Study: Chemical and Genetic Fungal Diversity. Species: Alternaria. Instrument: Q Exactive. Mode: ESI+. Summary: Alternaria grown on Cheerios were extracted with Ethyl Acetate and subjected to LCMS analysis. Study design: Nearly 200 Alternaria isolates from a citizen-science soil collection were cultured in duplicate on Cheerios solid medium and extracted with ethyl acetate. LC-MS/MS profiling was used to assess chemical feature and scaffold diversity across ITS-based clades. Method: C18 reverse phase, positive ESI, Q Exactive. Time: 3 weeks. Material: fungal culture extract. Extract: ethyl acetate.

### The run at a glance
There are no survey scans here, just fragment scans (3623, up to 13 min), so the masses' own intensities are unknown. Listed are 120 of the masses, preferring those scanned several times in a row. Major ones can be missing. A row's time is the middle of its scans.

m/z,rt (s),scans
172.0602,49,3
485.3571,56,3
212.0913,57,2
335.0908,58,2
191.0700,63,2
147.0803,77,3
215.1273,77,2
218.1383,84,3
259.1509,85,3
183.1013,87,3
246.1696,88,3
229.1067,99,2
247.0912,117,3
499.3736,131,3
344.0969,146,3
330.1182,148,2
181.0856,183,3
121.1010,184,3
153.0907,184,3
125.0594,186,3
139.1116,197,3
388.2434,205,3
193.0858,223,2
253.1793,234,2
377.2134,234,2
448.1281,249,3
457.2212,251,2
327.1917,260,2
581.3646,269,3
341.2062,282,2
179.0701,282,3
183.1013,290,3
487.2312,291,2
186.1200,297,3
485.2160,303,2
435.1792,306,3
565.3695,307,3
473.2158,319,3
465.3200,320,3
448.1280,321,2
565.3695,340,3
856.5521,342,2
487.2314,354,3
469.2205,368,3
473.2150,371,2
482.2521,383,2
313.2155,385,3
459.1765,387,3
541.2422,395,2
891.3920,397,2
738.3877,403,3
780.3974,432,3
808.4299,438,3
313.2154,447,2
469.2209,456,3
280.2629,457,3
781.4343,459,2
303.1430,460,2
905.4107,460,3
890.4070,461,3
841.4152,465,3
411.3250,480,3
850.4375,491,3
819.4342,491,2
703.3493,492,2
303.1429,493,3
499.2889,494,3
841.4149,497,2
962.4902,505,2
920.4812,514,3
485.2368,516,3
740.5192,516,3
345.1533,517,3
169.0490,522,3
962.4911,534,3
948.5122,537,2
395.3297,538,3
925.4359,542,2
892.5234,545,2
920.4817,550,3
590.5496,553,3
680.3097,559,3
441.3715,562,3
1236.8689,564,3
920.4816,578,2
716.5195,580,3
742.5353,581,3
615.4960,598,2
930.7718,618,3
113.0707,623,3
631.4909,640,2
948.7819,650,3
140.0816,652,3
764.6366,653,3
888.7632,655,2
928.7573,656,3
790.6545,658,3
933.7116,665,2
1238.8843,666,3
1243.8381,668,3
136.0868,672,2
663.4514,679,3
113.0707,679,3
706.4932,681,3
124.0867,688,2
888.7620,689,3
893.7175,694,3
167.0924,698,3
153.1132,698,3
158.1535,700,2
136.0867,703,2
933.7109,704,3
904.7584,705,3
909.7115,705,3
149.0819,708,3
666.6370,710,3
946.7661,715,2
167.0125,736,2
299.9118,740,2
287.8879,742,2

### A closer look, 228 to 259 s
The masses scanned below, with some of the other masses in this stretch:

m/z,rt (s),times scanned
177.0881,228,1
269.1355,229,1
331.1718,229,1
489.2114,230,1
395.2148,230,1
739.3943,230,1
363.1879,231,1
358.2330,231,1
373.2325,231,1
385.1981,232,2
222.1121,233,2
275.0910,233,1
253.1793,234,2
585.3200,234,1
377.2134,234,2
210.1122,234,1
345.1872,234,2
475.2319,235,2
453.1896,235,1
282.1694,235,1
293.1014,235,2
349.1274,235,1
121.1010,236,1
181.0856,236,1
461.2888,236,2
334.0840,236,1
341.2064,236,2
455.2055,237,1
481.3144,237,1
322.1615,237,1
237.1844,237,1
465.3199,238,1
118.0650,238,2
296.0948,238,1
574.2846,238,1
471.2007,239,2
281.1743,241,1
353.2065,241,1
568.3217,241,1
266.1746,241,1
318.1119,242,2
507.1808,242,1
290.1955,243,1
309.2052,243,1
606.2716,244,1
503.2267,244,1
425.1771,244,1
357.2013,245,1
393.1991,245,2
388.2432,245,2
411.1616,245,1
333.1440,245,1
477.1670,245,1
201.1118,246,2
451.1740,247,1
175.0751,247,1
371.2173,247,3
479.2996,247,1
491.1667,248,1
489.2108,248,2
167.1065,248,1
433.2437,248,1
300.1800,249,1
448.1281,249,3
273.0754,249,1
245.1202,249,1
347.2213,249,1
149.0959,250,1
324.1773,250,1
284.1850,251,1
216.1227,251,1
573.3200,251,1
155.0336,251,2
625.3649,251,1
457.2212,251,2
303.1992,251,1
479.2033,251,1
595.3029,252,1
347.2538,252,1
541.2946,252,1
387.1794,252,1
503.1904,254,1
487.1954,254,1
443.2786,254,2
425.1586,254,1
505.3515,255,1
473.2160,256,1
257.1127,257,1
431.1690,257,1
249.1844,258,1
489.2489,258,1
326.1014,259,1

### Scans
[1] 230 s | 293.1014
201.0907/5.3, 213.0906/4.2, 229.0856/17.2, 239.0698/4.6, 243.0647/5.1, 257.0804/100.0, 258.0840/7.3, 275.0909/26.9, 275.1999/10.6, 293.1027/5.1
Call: C15H16O6, seen as [M+H]+; assigned to Altenuene, COc1cc(O)c2c(c1)C1=CC(O)C(O)CC1(C)OC2=O.
Peak formulas, by exact mass: 293.1027 = C15H17O6+ (precursor) | 275.0909 = C15H15O5+ | 257.0804 = C15H13O4+ | 243.0647 = C14H11O4+ | 239.0698 = C15H11O3+ | 229.0856 = C14H13O3+ | 213.0906 = C14H13O2+ | 201.0907 = C13H13O2+
Possible structures for C15H16O6 [M+H]+ (probability): Altenuene, COc1cc(O)c2c(c1)C1=CC(O)C(O)CC1(C)OC2=O: 0.90 | not listed: 0.10

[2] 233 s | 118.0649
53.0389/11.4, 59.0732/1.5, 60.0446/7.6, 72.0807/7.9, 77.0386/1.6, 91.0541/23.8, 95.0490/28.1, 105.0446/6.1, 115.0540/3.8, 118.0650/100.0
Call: Ion formula C8H8N+; adduct and structure open. A better scan would help confirm this.

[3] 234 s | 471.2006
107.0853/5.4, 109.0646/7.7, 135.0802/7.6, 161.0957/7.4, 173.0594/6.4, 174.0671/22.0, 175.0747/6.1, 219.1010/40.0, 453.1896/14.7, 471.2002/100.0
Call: Ion formula C26H31O8+; adduct and structure open.
Peak formulas, by exact mass: 471.2002 = C26H31O8+ (precursor) | 453.1896 = C26H29O7+ | 219.1010 = C13H15O3+ | 175.0747 = C11H11O2+ | 174.0671 = C11H10O2+• | 173.0594 = C11H9O2+ | 161.0957 = C11H13O+ | 135.0802 = C9H11O+ | 109.0646 = C7H9O+ | 107.0853 = C8H11+

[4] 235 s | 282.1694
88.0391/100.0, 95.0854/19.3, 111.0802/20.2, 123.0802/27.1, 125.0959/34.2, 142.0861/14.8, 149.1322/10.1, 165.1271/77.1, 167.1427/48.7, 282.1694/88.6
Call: Ion formula C15H24NO4+; adduct and structure open. Class: Carboxylic acids and derivatives.
Peak formulas, by exact mass: 282.1694 = C15H24NO4+ (precursor) | 167.1427 = C11H19O+ | 165.1271 = C11H17O+ | 149.1322 = C11H17+ | 142.0861 = C7H12NO2+ | 125.0959 = C8H13O+ | 123.0802 = C8H11O+ | 111.0802 = C7H11O+ | 95.0854 = C7H11+ | 88.0391 = C3H6NO2+

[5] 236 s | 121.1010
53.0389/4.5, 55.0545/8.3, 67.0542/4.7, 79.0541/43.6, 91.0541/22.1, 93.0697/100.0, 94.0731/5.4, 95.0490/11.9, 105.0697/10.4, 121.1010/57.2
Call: Ion formula C9H13+; adduct and structure open.
Peak formulas, by exact mass: 121.1010 = C9H13+ (precursor) | 105.0697 = C8H9+ | 93.0697 = C7H9+ | 91.0541 = C7H7+ | 79.0541 = C6H7+ | 67.0542 = C5H7+ | 55.0545 = C4H7+ | 53.0389 = C4H5+

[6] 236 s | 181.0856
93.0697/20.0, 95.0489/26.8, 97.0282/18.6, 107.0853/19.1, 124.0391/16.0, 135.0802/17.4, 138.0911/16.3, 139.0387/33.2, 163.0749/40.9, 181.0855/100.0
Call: Ion formula C10H13O3+; adduct and structure open.
Peak formulas, by exact mass: 181.0855 = C10H13O3+ (precursor) | 163.0749 = C10H11O2+ | 139.0387 = C7H7O3+ | 135.0802 = C9H11O+ | 107.0853 = C8H11+ | 97.0282 = C5H5O2+ | 95.0489 = C6H7O+ | 93.0697 = C7H9+

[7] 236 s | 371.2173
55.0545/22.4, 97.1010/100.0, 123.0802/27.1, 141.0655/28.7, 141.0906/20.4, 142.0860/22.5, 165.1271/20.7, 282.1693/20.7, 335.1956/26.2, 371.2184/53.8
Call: The ion is best explained as C18H31N2O6+.
Peak formulas, by exact mass: 371.2184 = C18H31N2O6+ (precursor) | 335.1956 = C18H27N2O4+ | 282.1693 = C15H24NO4+ | 165.1271 = C11H17O+ | 142.0860 = C7H12NO2+ | 141.0906 = C8H13O2+ | 141.0655 = C6H9N2O2+ | 123.0802 = C8H11O+ | 97.1010 = C7H13+ | 55.0545 = C4H7+

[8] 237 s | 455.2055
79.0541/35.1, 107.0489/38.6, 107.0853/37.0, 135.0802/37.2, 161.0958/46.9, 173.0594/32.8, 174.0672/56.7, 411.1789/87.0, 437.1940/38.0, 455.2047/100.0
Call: Ion formula C26H31O7+; adduct and structure open.
Peak formulas, by exact mass: 455.2047 = C26H31O7+ (precursor) | 437.1940 = C26H29O6+ | 411.1789 = C24H27O6+ | 174.0672 = C11H10O2+• | 173.0594 = C11H9O2+ | 161.0958 = C11H13O+ | 135.0802 = C9H11O+ | 107.0853 = C8H11+ | 107.0489 = C7H7O+ | 79.0541 = C6H7+

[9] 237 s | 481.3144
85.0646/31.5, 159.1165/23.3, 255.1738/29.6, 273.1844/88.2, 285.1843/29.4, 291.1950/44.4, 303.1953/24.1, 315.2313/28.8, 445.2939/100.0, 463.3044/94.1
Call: Ion formula C27H45O7+; adduct and structure open.
Peak formulas, by exact mass: 463.3044 = C27H43O6+ | 445.2939 = C27H41O5+ | 315.2313 = C21H31O2+ | 303.1953 = C19H27O3+ | 291.1950 = C18H27O3+ | 273.1844 = C18H25O2+ | 255.1738 = C18H23O+ | 159.1165 = C12H15+ | 85.0646 = C5H9O+

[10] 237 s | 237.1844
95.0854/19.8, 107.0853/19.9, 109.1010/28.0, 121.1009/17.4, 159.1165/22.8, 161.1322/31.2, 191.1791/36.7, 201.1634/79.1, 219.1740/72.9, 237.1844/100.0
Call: Likely formula C15H24O2 ([M+H]+, ion C15H25O2+).
Peak formulas, by exact mass: 237.1844 = C15H25O2+ (precursor) | 219.1740 = C15H23O+ | 201.1634 = C15H21+ | 191.1791 = C14H23+ | 161.1322 = C12H17+ | 159.1165 = C12H15+ | 121.1009 = C9H13+ | 109.1010 = C8H13+ | 107.0853 = C8H11+ | 95.0854 = C7H11+

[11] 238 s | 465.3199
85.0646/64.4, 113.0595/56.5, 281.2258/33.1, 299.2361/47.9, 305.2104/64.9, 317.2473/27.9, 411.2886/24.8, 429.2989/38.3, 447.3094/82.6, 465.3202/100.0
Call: Ion formula C27H45O6+; adduct and structure open. Class: Steroids and steroid derivatives.
Peak formulas, by exact mass: 465.3202 = C27H45O6+ (precursor) | 447.3094 = C27H43O5+ | 429.2989 = C27H41O4+ | 411.2886 = C27H39O3+ | 317.2473 = C21H33O2+ | 305.2104 = C19H29O3+ | 299.2361 = C21H31O+ | 113.0595 = C6H9O2+ | 85.0646 = C5H9O+

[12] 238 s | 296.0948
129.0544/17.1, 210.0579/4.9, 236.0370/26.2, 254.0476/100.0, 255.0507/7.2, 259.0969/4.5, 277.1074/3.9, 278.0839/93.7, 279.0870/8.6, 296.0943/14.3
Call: Tentative formulas, best first: C14H18NO4S+ 0.87. If right, neutral C14H17NO4S, [M+H]+. Under C14H18NO4S+: assigned product ions: 278.0839 C14H16NO3S+, 254.0476 C11H12NO4S+, 236.0370 C11H10NO3S+, 210.0579 C10H12NO2S+, 129.0544 C6H9O3+. Losses from the precursor: H2O to 278.0839, C3H6 to 254.0476.

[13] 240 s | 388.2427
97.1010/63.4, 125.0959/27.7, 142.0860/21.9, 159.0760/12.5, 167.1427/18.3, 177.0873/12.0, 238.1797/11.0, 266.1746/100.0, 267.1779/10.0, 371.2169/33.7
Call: Likely formula C18H30N2O6 ([M+NH4]+, ion C18H34N3O6+).
Peak formulas, by exact mass: 371.2169 = C18H31N2O6+ | 266.1746 = C15H24NO3+ | 238.1797 = C14H24NO2+ | 177.0873 = C6H13N2O4+ | 167.1427 = C11H19O+ | 159.0760 = C6H11N2O3+ | 142.0860 = C7H12NO2+ | 125.0959 = C8H13O+ | 97.1010 = C7H13+

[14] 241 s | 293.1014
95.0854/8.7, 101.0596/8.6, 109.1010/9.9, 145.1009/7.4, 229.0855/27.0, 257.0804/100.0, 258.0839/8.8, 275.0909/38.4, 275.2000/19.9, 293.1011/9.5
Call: [M+H]+ of C15H16O6, probably Altenuene, COc1cc(O)c2c(c1)C1=CC(O)C(O)CC1(C)OC2=O.
Peak formulas, by exact mass: 293.1011 = C15H17O6+ (precursor) | 275.0909 = C15H15O5+ | 257.0804 = C15H13O4+ | 229.0855 = C14H13O3+ | 145.1009 = C11H13+ | 109.1010 = C8H13+ | 101.0596 = C5H9O2+ | 95.0854 = C7H11+
Possible structures for C15H16O6 [M+H]+ (probability): Altenuene, COc1cc(O)c2c(c1)C1=CC(O)C(O)CC1(C)OC2=O: 0.88 | not listed: 0.12

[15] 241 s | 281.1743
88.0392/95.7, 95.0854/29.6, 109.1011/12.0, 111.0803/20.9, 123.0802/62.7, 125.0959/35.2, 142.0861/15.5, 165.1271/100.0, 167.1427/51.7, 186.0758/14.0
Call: Ion formula C16H25O4+; adduct and structure open.
Peak formulas, by exact mass: 167.1427 = C11H19O+ | 165.1271 = C11H17O+ | 125.0959 = C8H13O+ | 123.0802 = C8H11O+ | 111.0803 = C7H11O+ | 109.1011 = C8H13+ | 95.0854 = C7H11+

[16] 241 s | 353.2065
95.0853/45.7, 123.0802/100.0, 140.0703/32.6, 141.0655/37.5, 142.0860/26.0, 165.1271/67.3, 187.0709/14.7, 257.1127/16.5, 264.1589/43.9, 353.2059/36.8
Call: Ion formula C18H29N2O5+; adduct and structure open.
Peak formulas, by exact mass: 353.2059 = C18H29N2O5+ (precursor) | 264.1589 = C15H22NO3+ | 257.1127 = C11H17N2O5+ | 187.0709 = C7H11N2O4+ | 165.1271 = C11H17O+ | 142.0860 = C7H12NO2+ | 141.0655 = C6H9N2O2+ | 140.0703 = C7H10NO2+ | 123.0802 = C8H11O+ | 95.0853 = C7H11+

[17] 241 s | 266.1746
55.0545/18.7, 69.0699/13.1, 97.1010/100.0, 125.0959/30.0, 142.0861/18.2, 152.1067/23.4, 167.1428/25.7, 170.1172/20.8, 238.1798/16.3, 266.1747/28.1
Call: Ion formula C15H24NO3+; adduct and structure open.
Peak formulas, by exact mass: 266.1747 = C15H24NO3+ (precursor) | 238.1798 = C14H24NO2+ | 170.1172 = C9H16NO2+ | 167.1428 = C11H19O+ | 152.1067 = C9H14NO+ | 142.0861 = C7H12NO2+ | 125.0959 = C8H13O+ | 97.1010 = C7H13+ | 69.0699 = C5H9+ | 55.0545 = C4H7+

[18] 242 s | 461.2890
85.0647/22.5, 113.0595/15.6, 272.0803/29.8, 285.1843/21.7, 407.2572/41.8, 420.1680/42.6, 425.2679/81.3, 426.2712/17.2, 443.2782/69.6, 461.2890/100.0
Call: Ion formula C27H41O6+; adduct and structure open.
Peak formulas, by exact mass: 461.2890 = C27H41O6+ (precursor) | 443.2782 = C27H39O5+ | 425.2679 = C27H37O4+ | 407.2572 = C27H35O3+ | 285.1843 = C19H25O2+ | 113.0595 = C6H9O2+ | 85.0647 = C5H9O+

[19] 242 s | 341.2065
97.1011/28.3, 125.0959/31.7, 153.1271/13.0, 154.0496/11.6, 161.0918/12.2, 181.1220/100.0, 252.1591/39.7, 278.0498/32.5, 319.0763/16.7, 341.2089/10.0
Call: Ion formula probably C17H29N2O5+.
Peak formulas, by exact mass: 341.2089 = C17H29N2O5+ (precursor) | 252.1591 = C14H22NO3+ | 181.1220 = C11H17O2+ | 161.0918 = C6H13N2O3+ | 154.0496 = C7H8NO3+ | 153.1271 = C10H17O+ | 125.0959 = C8H13O+ | 97.1011 = C7H13+

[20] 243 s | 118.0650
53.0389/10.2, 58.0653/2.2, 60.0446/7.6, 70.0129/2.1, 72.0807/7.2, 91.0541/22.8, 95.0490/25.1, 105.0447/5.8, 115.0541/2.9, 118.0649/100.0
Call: Ion formula C8H8N+; adduct and structure open.

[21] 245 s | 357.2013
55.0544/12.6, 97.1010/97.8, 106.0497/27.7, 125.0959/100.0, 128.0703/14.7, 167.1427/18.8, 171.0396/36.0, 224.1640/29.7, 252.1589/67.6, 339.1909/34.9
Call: Likely formula C17H28N2O6 ([M+H]+, ion C17H29N2O6+). Class: Carboxylic acids and derivatives.
Peak formulas, by exact mass: 339.1909 = C17H27N2O5+ | 252.1589 = C14H22NO3+ | 224.1640 = C13H22NO2+ | 171.0396 = C6H7N2O4+ | 167.1427 = C11H19O+ | 128.0703 = C6H10NO2+ | 125.0959 = C8H13O+ | 106.0497 = C3H8NO3+ | 97.1010 = C7H13+ | 55.0544 = C4H7+

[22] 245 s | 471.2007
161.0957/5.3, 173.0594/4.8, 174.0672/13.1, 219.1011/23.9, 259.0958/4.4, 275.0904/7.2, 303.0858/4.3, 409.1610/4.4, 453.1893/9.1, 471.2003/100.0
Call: Ion formula C26H31O8+; adduct and structure open.
Peak formulas, by exact mass: 471.2003 = C26H31O8+ (precursor) | 453.1893 = C26H29O7+ | 303.0858 = C16H15O6+ | 275.0904 = C15H15O5+ | 259.0958 = C15H15O4+ | 219.1011 = C13H15O3+ | 174.0672 = C11H10O2+• | 173.0594 = C11H9O2+ | 161.0957 = C11H13O+

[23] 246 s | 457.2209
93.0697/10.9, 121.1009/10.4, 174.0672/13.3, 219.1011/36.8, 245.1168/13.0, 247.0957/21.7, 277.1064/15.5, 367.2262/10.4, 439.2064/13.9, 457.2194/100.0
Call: Ion formula C26H33O7+; adduct and structure open.
Peak formulas, by exact mass: 457.2194 = C26H33O7+ (precursor) | 367.2262 = C24H31O3+ | 277.1064 = C15H17O5+ | 247.0957 = C14H15O4+ | 245.1168 = C15H17O3+ | 219.1011 = C13H15O3+ | 174.0672 = C11H10O2+• | 121.1009 = C9H13+ | 93.0697 = C7H9+

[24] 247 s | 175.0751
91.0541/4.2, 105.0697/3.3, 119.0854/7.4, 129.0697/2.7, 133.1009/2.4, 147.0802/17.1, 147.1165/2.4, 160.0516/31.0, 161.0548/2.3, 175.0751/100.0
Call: Ion formula C11H11O2+; adduct and structure open.
Peak formulas, by exact mass: 175.0751 = C11H11O2+ (precursor) | 160.0516 = C10H8O2+• | 147.0802 = C10H11O+ | 129.0697 = C10H9+ | 119.0854 = C9H11+ | 105.0697 = C8H9+ | 91.0541 = C7H7+

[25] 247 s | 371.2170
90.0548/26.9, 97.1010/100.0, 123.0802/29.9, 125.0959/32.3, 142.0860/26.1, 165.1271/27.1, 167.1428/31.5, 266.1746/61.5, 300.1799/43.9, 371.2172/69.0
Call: Ion formula probably C18H31N2O6+. Another ion of the same compound would help confirm this.
Peak formulas, by exact mass: 371.2172 = C18H31N2O6+ (precursor) | 300.1799 = C15H26NO5+ | 266.1746 = C15H24NO3+ | 167.1428 = C11H19O+ | 165.1271 = C11H17O+ | 142.0860 = C7H12NO2+ | 125.0959 = C8H13O+ | 123.0802 = C8H11O+ | 97.1010 = C7H13+ | 90.0548 = C3H8NO2+

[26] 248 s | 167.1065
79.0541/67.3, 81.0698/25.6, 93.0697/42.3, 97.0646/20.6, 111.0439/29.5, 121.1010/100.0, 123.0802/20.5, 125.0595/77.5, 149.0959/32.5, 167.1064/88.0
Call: Likely formula C10H14O2 ([M+H]+, ion C10H15O2+).
Peak formulas, by exact mass: 167.1064 = C10H15O2+ (precursor) | 149.0959 = C10H13O+ | 125.0595 = C7H9O2+ | 123.0802 = C8H11O+ | 121.1010 = C9H13+ | 111.0439 = C6H7O2+ | 97.0646 = C6H9O+ | 93.0697 = C7H9+ | 81.0698 = C6H9+ | 79.0541 = C6H7+

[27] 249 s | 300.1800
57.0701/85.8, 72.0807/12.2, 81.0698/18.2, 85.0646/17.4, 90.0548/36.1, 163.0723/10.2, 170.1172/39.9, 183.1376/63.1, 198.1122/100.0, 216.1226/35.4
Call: Ion formula C15H26NO5+; adduct and structure open. Class: Carboxylic acids and derivatives.
Peak formulas, by exact mass: 216.1226 = C10H18NO4+ | 198.1122 = C10H16NO3+ | 183.1376 = C11H19O2+ | 170.1172 = C9H16NO2+ | 90.0548 = C3H8NO2+ | 85.0646 = C5H9O+ | 81.0698 = C6H9+ | 72.0807 = C4H10N+ | 57.0701 = C4H9+

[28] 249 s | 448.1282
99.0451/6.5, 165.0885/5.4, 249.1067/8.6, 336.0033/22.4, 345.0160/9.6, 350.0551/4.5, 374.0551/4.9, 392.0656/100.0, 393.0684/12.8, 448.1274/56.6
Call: Reads as metal adduct ion.

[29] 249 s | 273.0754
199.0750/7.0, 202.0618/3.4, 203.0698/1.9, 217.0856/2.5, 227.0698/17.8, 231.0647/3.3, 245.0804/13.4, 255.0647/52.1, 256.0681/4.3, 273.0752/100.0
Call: Ion formula C15H13O5+; adduct and structure open.
Peak formulas, by exact mass: 273.0752 = C15H13O5+ (precursor) | 255.0647 = C15H11O4+ | 245.0804 = C14H13O4+ | 231.0647 = C13H11O4+ | 227.0698 = C14H11O3+ | 217.0856 = C13H13O3+ | 199.0750 = C13H11O2+

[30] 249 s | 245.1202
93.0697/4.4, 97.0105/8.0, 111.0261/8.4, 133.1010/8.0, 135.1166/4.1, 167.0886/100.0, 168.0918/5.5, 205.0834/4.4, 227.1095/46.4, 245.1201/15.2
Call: Ion formula C12H21O3S+; adduct and structure open.
Peak formulas, by exact mass: 245.1201 = C12H21O3S+ (precursor) | 227.1095 = C12H19O2S+ | 167.0886 = C10H15S+ | 135.1166 = C10H15+ | 133.1010 = C10H13+ | 111.0261 = C6H7S+ | 97.0105 = C5H5S+ | 93.0697 = C7H9+

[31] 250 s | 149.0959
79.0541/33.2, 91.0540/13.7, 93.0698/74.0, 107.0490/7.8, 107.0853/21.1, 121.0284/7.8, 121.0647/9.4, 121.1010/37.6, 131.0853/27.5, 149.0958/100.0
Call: Ion formula C10H13O+; adduct and structure open.
Peak formulas, by exact mass: 149.0958 = C10H13O+ (precursor) | 131.0853 = C10H11+ | 121.1010 = C9H13+ | 121.0647 = C8H9O+ | 107.0853 = C8H11+ | 107.0490 = C7H7O+ | 93.0698 = C7H9+ | 91.0540 = C7H7+ | 79.0541 = C6H7+

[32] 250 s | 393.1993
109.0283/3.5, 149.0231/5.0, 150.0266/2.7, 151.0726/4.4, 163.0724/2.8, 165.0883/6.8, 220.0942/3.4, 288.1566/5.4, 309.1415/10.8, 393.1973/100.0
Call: Elutes with scan 13, and together they fit one molecule, C18H30N2O6, as [M+NH4]+ there and [M+Na]+ here. The ion is then C18H30N2NaO6+.
Peak formulas, by exact mass: 393.1973 = C18H30N2NaO6+ (precursor) | 309.1415 = C13H22N2NaO5+ | 288.1566 = C15H23NNaO3+ | 220.0942 = C10H15NNaO3+ | 165.0883 = C8H14NaO2+ | 163.0724 = C8H12NaO2+ | 151.0726 = C7H12NaO2+ | 149.0231 = C8H5O3+ | 109.0283 = C6H5O2+

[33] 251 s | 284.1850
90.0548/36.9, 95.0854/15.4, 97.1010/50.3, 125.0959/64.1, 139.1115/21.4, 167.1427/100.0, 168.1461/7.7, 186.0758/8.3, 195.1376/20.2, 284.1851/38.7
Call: Ion formula C15H26NO4+; adduct and structure open. Class: Carboxylic acids and derivatives.
Peak formulas, by exact mass: 284.1851 = C15H26NO4+ (precursor) | 195.1376 = C12H19O2+ | 186.0758 = C8H12NO4+ | 167.1427 = C11H19O+ | 139.1115 = C9H15O+ | 125.0959 = C8H13O+ | 97.1010 = C7H13+ | 95.0854 = C7H11+ | 90.0548 = C3H8NO2+

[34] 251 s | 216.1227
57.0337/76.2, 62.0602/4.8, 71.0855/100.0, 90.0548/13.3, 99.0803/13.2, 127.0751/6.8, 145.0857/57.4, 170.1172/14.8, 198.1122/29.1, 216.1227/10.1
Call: Ion formula C10H18NO4+; adduct and structure open. Class: Carboxylic acids and derivatives.
Peak formulas, by exact mass: 216.1227 = C10H18NO4+ (precursor) | 198.1122 = C10H16NO3+ | 170.1172 = C9H16NO2+ | 145.0857 = C7H13O3+ | 127.0751 = C7H11O2+ | 99.0803 = C6H11O+ | 90.0548 = C3H8NO2+ | 71.0855 = C5H11+ | 62.0602 = C2H8NO+ | 57.0337 = C3H5O+

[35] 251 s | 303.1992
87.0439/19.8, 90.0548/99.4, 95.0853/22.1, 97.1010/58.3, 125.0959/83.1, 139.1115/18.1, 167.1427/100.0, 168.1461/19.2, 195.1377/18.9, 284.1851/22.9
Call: Ion formula probably C15H28NO5+. The selected precursor is its M+1 isotope peak.

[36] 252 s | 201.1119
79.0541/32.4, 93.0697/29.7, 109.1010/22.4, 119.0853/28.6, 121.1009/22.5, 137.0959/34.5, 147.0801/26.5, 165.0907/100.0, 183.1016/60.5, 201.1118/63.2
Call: Ion formula C10H17O4+; adduct and structure open.
Peak formulas, by exact mass: 201.1118 = C10H17O4+ (precursor) | 183.1016 = C10H15O3+ | 165.0907 = C10H13O2+ | 147.0801 = C10H11O+ | 137.0959 = C9H13O+ | 121.1009 = C9H13+ | 119.0853 = C9H11+ | 109.1010 = C8H13+ | 93.0697 = C7H9+ | 79.0541 = C6H7+

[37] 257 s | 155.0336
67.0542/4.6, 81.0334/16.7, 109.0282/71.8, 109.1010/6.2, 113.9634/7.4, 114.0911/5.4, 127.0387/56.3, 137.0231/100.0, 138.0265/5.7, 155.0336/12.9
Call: Likely formula C7H6O4 ([M+H]+, ion C7H7O4+).
Peak formulas, by exact mass: 155.0336 = C7H7O4+ (precursor) | 137.0231 = C7H5O3+ | 127.0387 = C6H7O3+ | 109.0282 = C6H5O2+ | 81.0334 = C5H5O+ | 67.0542 = C5H7+

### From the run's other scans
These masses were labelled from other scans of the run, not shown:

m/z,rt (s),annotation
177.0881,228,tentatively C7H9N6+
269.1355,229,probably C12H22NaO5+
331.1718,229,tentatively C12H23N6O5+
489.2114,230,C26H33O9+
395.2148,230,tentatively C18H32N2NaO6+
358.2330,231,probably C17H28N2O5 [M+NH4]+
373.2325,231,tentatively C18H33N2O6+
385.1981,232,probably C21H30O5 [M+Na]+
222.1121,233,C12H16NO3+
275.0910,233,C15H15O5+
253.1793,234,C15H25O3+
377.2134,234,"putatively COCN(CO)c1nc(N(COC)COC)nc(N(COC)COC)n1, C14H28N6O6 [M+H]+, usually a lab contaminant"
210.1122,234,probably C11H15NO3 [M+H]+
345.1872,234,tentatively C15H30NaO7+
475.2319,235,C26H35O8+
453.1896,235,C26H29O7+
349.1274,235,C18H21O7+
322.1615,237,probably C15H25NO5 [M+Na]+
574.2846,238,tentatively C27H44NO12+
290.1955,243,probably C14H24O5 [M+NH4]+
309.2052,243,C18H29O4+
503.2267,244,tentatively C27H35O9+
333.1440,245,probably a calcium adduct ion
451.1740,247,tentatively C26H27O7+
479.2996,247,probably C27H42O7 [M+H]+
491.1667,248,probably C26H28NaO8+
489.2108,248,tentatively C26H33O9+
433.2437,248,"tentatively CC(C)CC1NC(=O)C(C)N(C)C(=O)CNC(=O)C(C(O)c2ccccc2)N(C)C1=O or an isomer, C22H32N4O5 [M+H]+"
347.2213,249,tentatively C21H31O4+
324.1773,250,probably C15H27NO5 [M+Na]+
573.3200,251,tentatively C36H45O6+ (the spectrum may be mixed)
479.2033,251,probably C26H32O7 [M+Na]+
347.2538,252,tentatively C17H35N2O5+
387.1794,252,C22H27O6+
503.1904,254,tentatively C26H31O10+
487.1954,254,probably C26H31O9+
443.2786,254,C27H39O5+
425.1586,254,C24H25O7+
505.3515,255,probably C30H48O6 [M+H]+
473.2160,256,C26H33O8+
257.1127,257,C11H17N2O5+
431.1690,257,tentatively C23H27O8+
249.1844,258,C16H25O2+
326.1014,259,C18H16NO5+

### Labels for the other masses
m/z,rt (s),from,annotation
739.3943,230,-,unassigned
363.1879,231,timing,probably [M+Na]+ of the molecule that gives 358.2330 (C17H28N2O5)
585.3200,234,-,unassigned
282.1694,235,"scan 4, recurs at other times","C15H24NO4+ (perhaps background, or a peak's tail)"
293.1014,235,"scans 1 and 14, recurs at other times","Altenuene, C15H16O6 [M+H]+ (perhaps background, or a peak's tail)"
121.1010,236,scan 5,C9H13+
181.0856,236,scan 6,C10H13O3+
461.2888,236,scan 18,C27H41O6+
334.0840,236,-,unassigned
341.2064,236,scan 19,tentatively C17H29N2O5+
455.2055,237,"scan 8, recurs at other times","C26H31O7+ (perhaps background, or a peak's tail)"
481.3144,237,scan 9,C27H45O7+
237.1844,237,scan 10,probably C15H24O2 [M+H]+
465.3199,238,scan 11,C27H45O6+
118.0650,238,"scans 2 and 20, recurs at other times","probably C8H8N+ (perhaps background, or a peak's tail)"
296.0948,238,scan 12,unassigned
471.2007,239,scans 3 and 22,C26H31O8+
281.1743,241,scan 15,C16H25O4+
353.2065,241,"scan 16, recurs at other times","C18H29N2O5+ (perhaps background, or a peak's tail)"
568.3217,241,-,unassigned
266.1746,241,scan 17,C15H24NO3+
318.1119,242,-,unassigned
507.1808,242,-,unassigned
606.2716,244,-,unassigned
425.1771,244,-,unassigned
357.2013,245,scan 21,probably C17H28N2O6 [M+H]+
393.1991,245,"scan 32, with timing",probably [M+Na]+ of the molecule that gives 388.2432 (C18H30N2O6)
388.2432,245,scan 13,probably C18H30N2O6 [M+NH4]+
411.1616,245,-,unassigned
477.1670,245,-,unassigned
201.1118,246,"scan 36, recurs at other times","C10H17O4+ (perhaps background, or a peak's tail)"
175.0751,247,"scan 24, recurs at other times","C11H11O2+ (perhaps background, or a peak's tail)"
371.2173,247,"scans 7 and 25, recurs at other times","C18H31N2O6+ (perhaps background, or a peak's tail)"
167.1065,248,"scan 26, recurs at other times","probably C10H14O2 [M+H]+ (perhaps background, or a peak's tail)"
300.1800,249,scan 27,C15H26NO5+
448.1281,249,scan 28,probably a metal adduct ion
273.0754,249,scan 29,C15H13O5+
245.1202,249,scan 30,C12H21O3S+
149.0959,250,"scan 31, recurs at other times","C10H13O+ (perhaps background, or a peak's tail)"
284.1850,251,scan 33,C15H26NO4+
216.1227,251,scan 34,C10H18NO4+
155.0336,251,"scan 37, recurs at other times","probably C7H6O4 [M+H]+ (perhaps background, or a peak's tail)"
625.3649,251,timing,probably [2M+Na]+ of the molecule that gives 324.1773 (C15H27NO5)
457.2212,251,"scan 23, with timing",probably [M+H]+ of the molecule that gives 479.2033 (C26H32O7)
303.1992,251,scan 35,perhaps an isotope peak of C15H28NO5+
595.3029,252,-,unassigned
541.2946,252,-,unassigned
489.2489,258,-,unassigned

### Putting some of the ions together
- At 231 s, 2 masses probably come from one molecule, C17H28N2O5: 358.2330 [M+NH4]+ and 363.1879 [M+Na]+.
- At 245 s, 2 masses probably come from one molecule, C18H30N2O6: 388.2432 [M+NH4]+ and 393.1991 [M+Na]+.
- At 250 s, 2 masses probably come from one molecule, C15H27NO5: 324.1773 [M+Na]+ and 625.3649 [2M+Na]+.
- At 251 s, 2 masses probably come from one molecule, C26H32O7: 479.2033 [M+Na]+ and 457.2212 [M+H]+.